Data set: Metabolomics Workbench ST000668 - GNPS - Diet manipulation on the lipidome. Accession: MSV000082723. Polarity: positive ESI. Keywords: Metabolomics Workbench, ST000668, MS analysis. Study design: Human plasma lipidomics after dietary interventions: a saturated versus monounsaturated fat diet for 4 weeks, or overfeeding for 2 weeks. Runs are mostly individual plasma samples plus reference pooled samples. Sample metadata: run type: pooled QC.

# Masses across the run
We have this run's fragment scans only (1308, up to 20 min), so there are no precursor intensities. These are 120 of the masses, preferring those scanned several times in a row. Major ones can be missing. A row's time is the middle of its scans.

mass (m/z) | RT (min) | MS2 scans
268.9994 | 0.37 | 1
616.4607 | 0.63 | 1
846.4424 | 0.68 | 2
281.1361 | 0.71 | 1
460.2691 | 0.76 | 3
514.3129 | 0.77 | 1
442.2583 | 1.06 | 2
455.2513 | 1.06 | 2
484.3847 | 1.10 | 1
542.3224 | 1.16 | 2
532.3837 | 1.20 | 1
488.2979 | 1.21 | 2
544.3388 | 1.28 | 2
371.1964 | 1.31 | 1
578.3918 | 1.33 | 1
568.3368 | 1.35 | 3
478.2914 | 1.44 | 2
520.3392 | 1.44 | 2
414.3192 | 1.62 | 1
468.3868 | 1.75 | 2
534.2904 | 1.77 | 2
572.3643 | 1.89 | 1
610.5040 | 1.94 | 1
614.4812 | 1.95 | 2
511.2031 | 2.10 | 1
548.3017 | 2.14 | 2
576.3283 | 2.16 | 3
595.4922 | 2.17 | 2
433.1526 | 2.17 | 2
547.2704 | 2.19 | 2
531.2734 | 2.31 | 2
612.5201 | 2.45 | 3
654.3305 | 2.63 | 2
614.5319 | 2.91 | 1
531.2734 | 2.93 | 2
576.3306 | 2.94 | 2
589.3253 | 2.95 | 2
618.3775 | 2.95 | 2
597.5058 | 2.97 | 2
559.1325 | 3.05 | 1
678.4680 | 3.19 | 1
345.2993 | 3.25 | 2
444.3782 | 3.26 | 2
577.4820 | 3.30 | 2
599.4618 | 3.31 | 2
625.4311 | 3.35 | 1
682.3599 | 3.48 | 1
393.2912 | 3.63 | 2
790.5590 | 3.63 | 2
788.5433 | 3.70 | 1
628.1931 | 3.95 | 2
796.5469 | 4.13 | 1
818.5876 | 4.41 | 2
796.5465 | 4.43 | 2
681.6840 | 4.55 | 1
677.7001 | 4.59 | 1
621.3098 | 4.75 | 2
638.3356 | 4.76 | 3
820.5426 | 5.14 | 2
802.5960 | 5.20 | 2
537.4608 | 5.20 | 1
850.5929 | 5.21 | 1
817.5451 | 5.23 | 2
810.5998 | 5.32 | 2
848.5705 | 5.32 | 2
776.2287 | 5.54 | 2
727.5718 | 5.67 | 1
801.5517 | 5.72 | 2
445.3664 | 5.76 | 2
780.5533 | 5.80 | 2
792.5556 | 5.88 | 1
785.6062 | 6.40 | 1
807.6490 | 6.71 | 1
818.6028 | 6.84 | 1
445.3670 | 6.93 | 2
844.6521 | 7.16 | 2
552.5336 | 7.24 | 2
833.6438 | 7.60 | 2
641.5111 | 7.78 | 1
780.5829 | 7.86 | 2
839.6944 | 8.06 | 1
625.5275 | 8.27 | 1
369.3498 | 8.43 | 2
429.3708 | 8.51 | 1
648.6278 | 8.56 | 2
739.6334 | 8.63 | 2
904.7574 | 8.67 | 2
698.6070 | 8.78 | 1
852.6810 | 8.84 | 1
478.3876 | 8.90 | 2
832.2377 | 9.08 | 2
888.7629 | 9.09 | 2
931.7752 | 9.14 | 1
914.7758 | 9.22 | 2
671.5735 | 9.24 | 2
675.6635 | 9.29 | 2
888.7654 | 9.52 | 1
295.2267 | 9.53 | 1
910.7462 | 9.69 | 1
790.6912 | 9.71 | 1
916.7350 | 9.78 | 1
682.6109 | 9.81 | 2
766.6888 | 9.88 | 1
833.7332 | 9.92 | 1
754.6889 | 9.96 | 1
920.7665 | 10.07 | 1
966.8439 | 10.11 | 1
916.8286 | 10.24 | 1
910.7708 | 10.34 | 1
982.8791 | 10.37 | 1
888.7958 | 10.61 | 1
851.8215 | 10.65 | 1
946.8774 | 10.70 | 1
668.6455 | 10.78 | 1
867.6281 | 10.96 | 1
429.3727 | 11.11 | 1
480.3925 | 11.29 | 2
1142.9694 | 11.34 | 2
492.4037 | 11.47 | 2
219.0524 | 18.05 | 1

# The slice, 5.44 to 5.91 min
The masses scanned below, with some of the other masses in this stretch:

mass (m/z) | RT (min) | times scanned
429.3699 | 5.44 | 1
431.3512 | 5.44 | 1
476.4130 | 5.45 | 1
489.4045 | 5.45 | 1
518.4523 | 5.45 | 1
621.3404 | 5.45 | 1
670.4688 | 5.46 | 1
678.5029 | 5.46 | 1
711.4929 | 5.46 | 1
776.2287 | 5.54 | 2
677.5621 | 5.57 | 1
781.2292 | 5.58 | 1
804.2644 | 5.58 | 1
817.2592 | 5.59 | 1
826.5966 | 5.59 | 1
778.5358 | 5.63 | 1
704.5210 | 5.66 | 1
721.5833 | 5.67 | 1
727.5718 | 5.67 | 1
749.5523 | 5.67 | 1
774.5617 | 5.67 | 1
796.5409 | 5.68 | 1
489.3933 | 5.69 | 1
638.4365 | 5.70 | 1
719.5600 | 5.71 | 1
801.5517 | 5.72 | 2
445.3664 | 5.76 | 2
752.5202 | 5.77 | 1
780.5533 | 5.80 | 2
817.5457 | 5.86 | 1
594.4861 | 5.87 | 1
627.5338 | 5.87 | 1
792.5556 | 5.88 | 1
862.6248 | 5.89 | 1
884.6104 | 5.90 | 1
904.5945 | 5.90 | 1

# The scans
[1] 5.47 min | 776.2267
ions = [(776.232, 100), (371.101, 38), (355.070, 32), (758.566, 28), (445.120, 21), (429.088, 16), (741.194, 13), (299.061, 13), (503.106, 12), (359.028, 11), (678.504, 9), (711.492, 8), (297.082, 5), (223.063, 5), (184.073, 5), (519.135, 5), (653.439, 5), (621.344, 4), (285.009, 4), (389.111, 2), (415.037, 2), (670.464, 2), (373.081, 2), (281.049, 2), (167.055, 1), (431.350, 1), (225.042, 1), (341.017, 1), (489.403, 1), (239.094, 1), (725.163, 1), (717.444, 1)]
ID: Likely siloxane background ion.

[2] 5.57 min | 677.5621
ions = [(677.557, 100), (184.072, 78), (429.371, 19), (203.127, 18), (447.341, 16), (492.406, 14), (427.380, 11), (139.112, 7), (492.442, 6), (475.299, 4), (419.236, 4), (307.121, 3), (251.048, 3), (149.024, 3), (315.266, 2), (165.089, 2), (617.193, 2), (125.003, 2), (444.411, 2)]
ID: [M+H]+ of SM 32:0;O2, C37H77N2O6P.
Peak formulas, by exact mass:
  m/z 677.557 C37H78N2O6P+ precursor
  m/z 184.072 C5H15NO4P+
  m/z 139.112 C9H15O+

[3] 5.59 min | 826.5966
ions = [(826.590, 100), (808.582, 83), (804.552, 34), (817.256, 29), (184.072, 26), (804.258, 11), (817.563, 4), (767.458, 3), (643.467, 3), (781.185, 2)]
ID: Tentatively the lipid PC 38:4;O (C46H84NO9P, [M+H]+). This ion alone may not settle the call.
Peak formulas, by exact mass:
  m/z 826.590 C46H85NO9P+ precursor
  m/z 808.582 C46H83NO8P+ loss of H2O
  m/z 643.467 C36H68O7P+
  m/z 184.072 C5H15NO4P+

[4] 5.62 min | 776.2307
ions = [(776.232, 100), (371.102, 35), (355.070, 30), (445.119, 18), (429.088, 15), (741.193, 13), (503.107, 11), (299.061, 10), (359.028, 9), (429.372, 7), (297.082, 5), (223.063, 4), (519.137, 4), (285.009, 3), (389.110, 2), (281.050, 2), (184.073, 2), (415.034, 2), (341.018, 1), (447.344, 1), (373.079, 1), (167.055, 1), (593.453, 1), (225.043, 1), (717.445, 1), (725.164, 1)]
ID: Likely siloxane background ion.

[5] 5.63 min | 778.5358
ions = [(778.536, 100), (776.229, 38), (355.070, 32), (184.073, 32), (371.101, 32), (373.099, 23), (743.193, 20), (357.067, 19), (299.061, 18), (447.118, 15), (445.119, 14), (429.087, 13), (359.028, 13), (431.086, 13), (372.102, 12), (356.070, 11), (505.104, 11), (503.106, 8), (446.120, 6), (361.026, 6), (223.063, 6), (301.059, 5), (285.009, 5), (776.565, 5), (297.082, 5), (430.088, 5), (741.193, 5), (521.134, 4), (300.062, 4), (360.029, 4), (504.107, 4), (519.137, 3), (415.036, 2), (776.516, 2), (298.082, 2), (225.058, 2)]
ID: Lipid: PC 36:6 (C44H76NO8P, [M+H]+).
Peak formulas, by exact mass:
  m/z 778.536 C44H77NO8P+ precursor
  m/z 298.082 C13H17NO5P+
  m/z 223.063 C14H9NO2+•
  m/z 184.073 C5H15NO4P+

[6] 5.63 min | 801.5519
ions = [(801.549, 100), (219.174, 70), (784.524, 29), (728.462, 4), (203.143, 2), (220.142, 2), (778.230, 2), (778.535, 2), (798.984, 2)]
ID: Tentatively Irganox 3114, CC(C)(C)c1cc(Cn2c(=O)n(Cc3cc(C(C)(C)C)c(O)c(C(C)(C)C)c3)c(=O)n(Cc3cc(C(C)(C)C)c(O)c(C(C)(C)C)c3)c2=O)cc(C(C)(C)C)c1O (C48H69N3O6, [M+NH4]+). Likely class: Benzene and substituted derivatives.
Peak formulas, by exact mass:
  m/z 801.549 C48H73N4O6+ precursor
  m/z 784.524 C48H70N3O6+ loss of NH3
  m/z 728.462 C44H62N3O6+ loss of C4H11N
  m/z 219.174 C15H23O+
Possible structures for C48H69N3O6 [M+NH4]+ (probability):
  Irganox 3114, CC(C)(C)c1cc(Cn2c(=O)n(Cc3cc(C(C)(C)C)c(O)c(C(C)(C)C)c3)c(=O)n(Cc3cc(C(C)(C)C)c(O)c(C(C)(C)C)c3)c2=O)cc(C(C)(C)C)c1O, p=0.66
  something else, p=0.34

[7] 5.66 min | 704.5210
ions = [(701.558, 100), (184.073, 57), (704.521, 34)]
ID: The ion is C38H75NO8P+. Much of the strong signal is not assigned to this ion.

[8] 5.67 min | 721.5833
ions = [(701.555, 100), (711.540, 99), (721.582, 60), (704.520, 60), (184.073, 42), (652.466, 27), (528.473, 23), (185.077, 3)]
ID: Ion formula probably C39H82N2O7P+. This scan alone may not settle the call.

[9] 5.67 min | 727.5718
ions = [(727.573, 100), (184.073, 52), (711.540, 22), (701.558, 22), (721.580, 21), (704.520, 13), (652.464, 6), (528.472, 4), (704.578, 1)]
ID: SM 36:3;O2, C41H79N2O6P, [M+H]+; sphingomyelin by its class-specific fragments.
Peak formulas, by exact mass:
  m/z 727.573 C41H80N2O6P+ precursor
  m/z 711.540 C40H76N2O6P+ loss of CH4
  m/z 701.558 C39H78N2O6P+ loss of C2H2
  m/z 184.073 C5H15NO4P+

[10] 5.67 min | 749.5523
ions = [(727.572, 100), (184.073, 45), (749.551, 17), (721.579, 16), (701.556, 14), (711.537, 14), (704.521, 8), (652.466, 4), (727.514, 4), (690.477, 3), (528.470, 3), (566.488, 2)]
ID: Appears at about the same time as scan 9, and the two masses fit one molecule, C41H79N2O6P, as [M+H]+ there and [M+Na]+ here. That would make the ion C41H79N2NaO6P+.

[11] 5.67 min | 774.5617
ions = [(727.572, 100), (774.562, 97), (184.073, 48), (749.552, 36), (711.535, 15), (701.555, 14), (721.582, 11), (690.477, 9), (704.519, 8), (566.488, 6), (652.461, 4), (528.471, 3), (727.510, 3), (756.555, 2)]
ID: Ion formula probably C42H81NO9P+.

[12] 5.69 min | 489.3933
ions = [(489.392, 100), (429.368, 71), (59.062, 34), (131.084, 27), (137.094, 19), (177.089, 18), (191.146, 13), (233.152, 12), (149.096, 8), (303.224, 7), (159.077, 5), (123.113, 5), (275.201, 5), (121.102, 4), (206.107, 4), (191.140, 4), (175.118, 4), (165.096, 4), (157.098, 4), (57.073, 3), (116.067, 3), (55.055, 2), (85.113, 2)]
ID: Ion formula probably C31H53O4+. This scan alone may not settle the call. Much of the strong signal is not assigned to this ion.

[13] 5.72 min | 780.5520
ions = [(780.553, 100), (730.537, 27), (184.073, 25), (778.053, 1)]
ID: Ion C44H79NO8P+, likely [M+H]+ of C44H78NO8P; structure open. Likely class: Glycerophospholipids.
Peak formulas, by exact mass:
  m/z 780.553 C44H79NO8P+ precursor
  m/z 730.537 C40H77NO8P+ loss of C4H2
  m/z 184.073 C5H15NO4P+

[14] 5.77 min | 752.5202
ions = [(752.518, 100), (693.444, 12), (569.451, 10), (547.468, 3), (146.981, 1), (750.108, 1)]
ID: Ion C40H76NNaO8P+, likely [M+Na]+ of C40H76NO8P; structure open. Likely class: Glycerophospholipids.
Peak formulas, by exact mass:
  m/z 752.518 C40H76NNaO8P+ precursor
  m/z 693.444 C37H67NaO8P+ loss of C3H9N
  m/z 547.468 C33H64NaO4+
  m/z 146.981 C2H5NaO4P+

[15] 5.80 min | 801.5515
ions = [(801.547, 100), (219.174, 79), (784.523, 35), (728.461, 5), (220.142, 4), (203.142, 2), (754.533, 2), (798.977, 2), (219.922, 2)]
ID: Tentatively Irganox 3114, CC(C)(C)c1cc(Cn2c(=O)n(Cc3cc(C(C)(C)C)c(O)c(C(C)(C)C)c3)c(=O)n(Cc3cc(C(C)(C)C)c(O)c(C(C)(C)C)c3)c2=O)cc(C(C)(C)C)c1O (C48H69N3O6, [M+NH4]+).
Peak formulas, by exact mass:
  m/z 801.547 C48H73N4O6+ precursor
  m/z 784.523 C48H70N3O6+ loss of NH3
  m/z 728.461 C44H62N3O6+ loss of C4H11N
  m/z 219.174 C15H23O+
Possible structures for C48H69N3O6 [M+NH4]+ (probability):
  Irganox 3114, CC(C)(C)c1cc(Cn2c(=O)n(Cc3cc(C(C)(C)C)c(O)c(C(C)(C)C)c3)c(=O)n(Cc3cc(C(C)(C)C)c(O)c(C(C)(C)C)c3)c2=O)cc(C(C)(C)C)c1O, p=0.66
  something else, p=0.34

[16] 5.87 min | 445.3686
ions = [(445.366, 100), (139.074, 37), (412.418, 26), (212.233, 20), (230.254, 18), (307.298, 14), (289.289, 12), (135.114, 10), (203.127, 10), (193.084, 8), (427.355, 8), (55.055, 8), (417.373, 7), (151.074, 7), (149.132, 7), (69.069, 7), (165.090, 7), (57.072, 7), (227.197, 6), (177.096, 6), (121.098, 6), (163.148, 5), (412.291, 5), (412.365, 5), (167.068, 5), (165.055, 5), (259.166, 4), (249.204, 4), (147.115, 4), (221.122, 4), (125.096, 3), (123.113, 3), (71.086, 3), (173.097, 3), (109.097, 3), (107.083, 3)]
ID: The ion is C29H49O3+. This scan alone may not settle the call.

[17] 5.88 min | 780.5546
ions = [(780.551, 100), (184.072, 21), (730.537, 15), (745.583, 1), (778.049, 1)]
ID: Ion formula probably C44H79NO8P+. This scan alone may not settle the call.
Peak formulas, by exact mass:
  m/z 780.551 C44H79NO8P+ precursor
  m/z 730.537 C40H77NO8P+ loss of C4H2
  m/z 184.072 C5H15NO4P+

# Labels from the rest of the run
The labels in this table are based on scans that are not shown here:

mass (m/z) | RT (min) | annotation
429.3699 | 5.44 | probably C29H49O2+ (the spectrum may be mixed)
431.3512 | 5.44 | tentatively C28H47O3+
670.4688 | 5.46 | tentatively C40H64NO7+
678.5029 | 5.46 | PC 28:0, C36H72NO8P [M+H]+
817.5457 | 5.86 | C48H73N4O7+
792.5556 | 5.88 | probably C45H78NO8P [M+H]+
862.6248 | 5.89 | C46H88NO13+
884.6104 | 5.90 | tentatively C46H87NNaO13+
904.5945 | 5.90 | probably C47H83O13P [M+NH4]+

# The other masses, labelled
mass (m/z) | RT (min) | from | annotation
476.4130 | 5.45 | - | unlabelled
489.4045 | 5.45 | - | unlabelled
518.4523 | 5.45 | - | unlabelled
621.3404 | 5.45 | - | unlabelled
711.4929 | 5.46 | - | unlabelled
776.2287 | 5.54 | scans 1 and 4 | probably a siloxane background ion
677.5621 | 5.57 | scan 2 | SM 32:0;O2, C37H77N2O6P [M+H]+
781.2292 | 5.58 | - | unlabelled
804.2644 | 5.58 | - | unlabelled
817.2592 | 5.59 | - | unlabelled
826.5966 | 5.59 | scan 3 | tentatively PC 38:4;O, C46H84NO9P [M+H]+
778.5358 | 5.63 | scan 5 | PC 36:6, C44H76NO8P [M+H]+
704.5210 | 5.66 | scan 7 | probably C38H75NO8P+ (the spectrum may be mixed)
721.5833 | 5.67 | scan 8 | tentatively C39H82N2O7P+
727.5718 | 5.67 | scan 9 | SM 36:3;O2, C41H79N2O6P [M+H]+
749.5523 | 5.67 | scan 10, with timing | probably [M+Na]+ of the molecule that gives 727.5718 (SM 36:3;O2)
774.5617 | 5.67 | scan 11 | tentatively C42H81NO9P+
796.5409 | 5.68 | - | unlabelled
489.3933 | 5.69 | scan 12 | tentatively C31H53O4+ (the spectrum may be mixed)
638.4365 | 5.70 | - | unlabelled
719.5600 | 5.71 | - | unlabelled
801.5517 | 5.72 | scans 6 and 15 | tentatively Irganox 3114, C48H69N3O6 [M+NH4]+, usually a lab contaminant
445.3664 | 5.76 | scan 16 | probably C29H49O3+
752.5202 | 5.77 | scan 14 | probably C40H76NO8P [M+Na]+
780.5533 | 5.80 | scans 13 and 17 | probably C44H78NO8P [M+H]+
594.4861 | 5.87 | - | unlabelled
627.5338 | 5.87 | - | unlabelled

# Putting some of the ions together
- At 5.67 min, 2 masses probably come from one molecule, SM 36:3;O2 (C41H79N2O6P): 727.5718 [M+H]+ and 749.5523 [M+Na]+.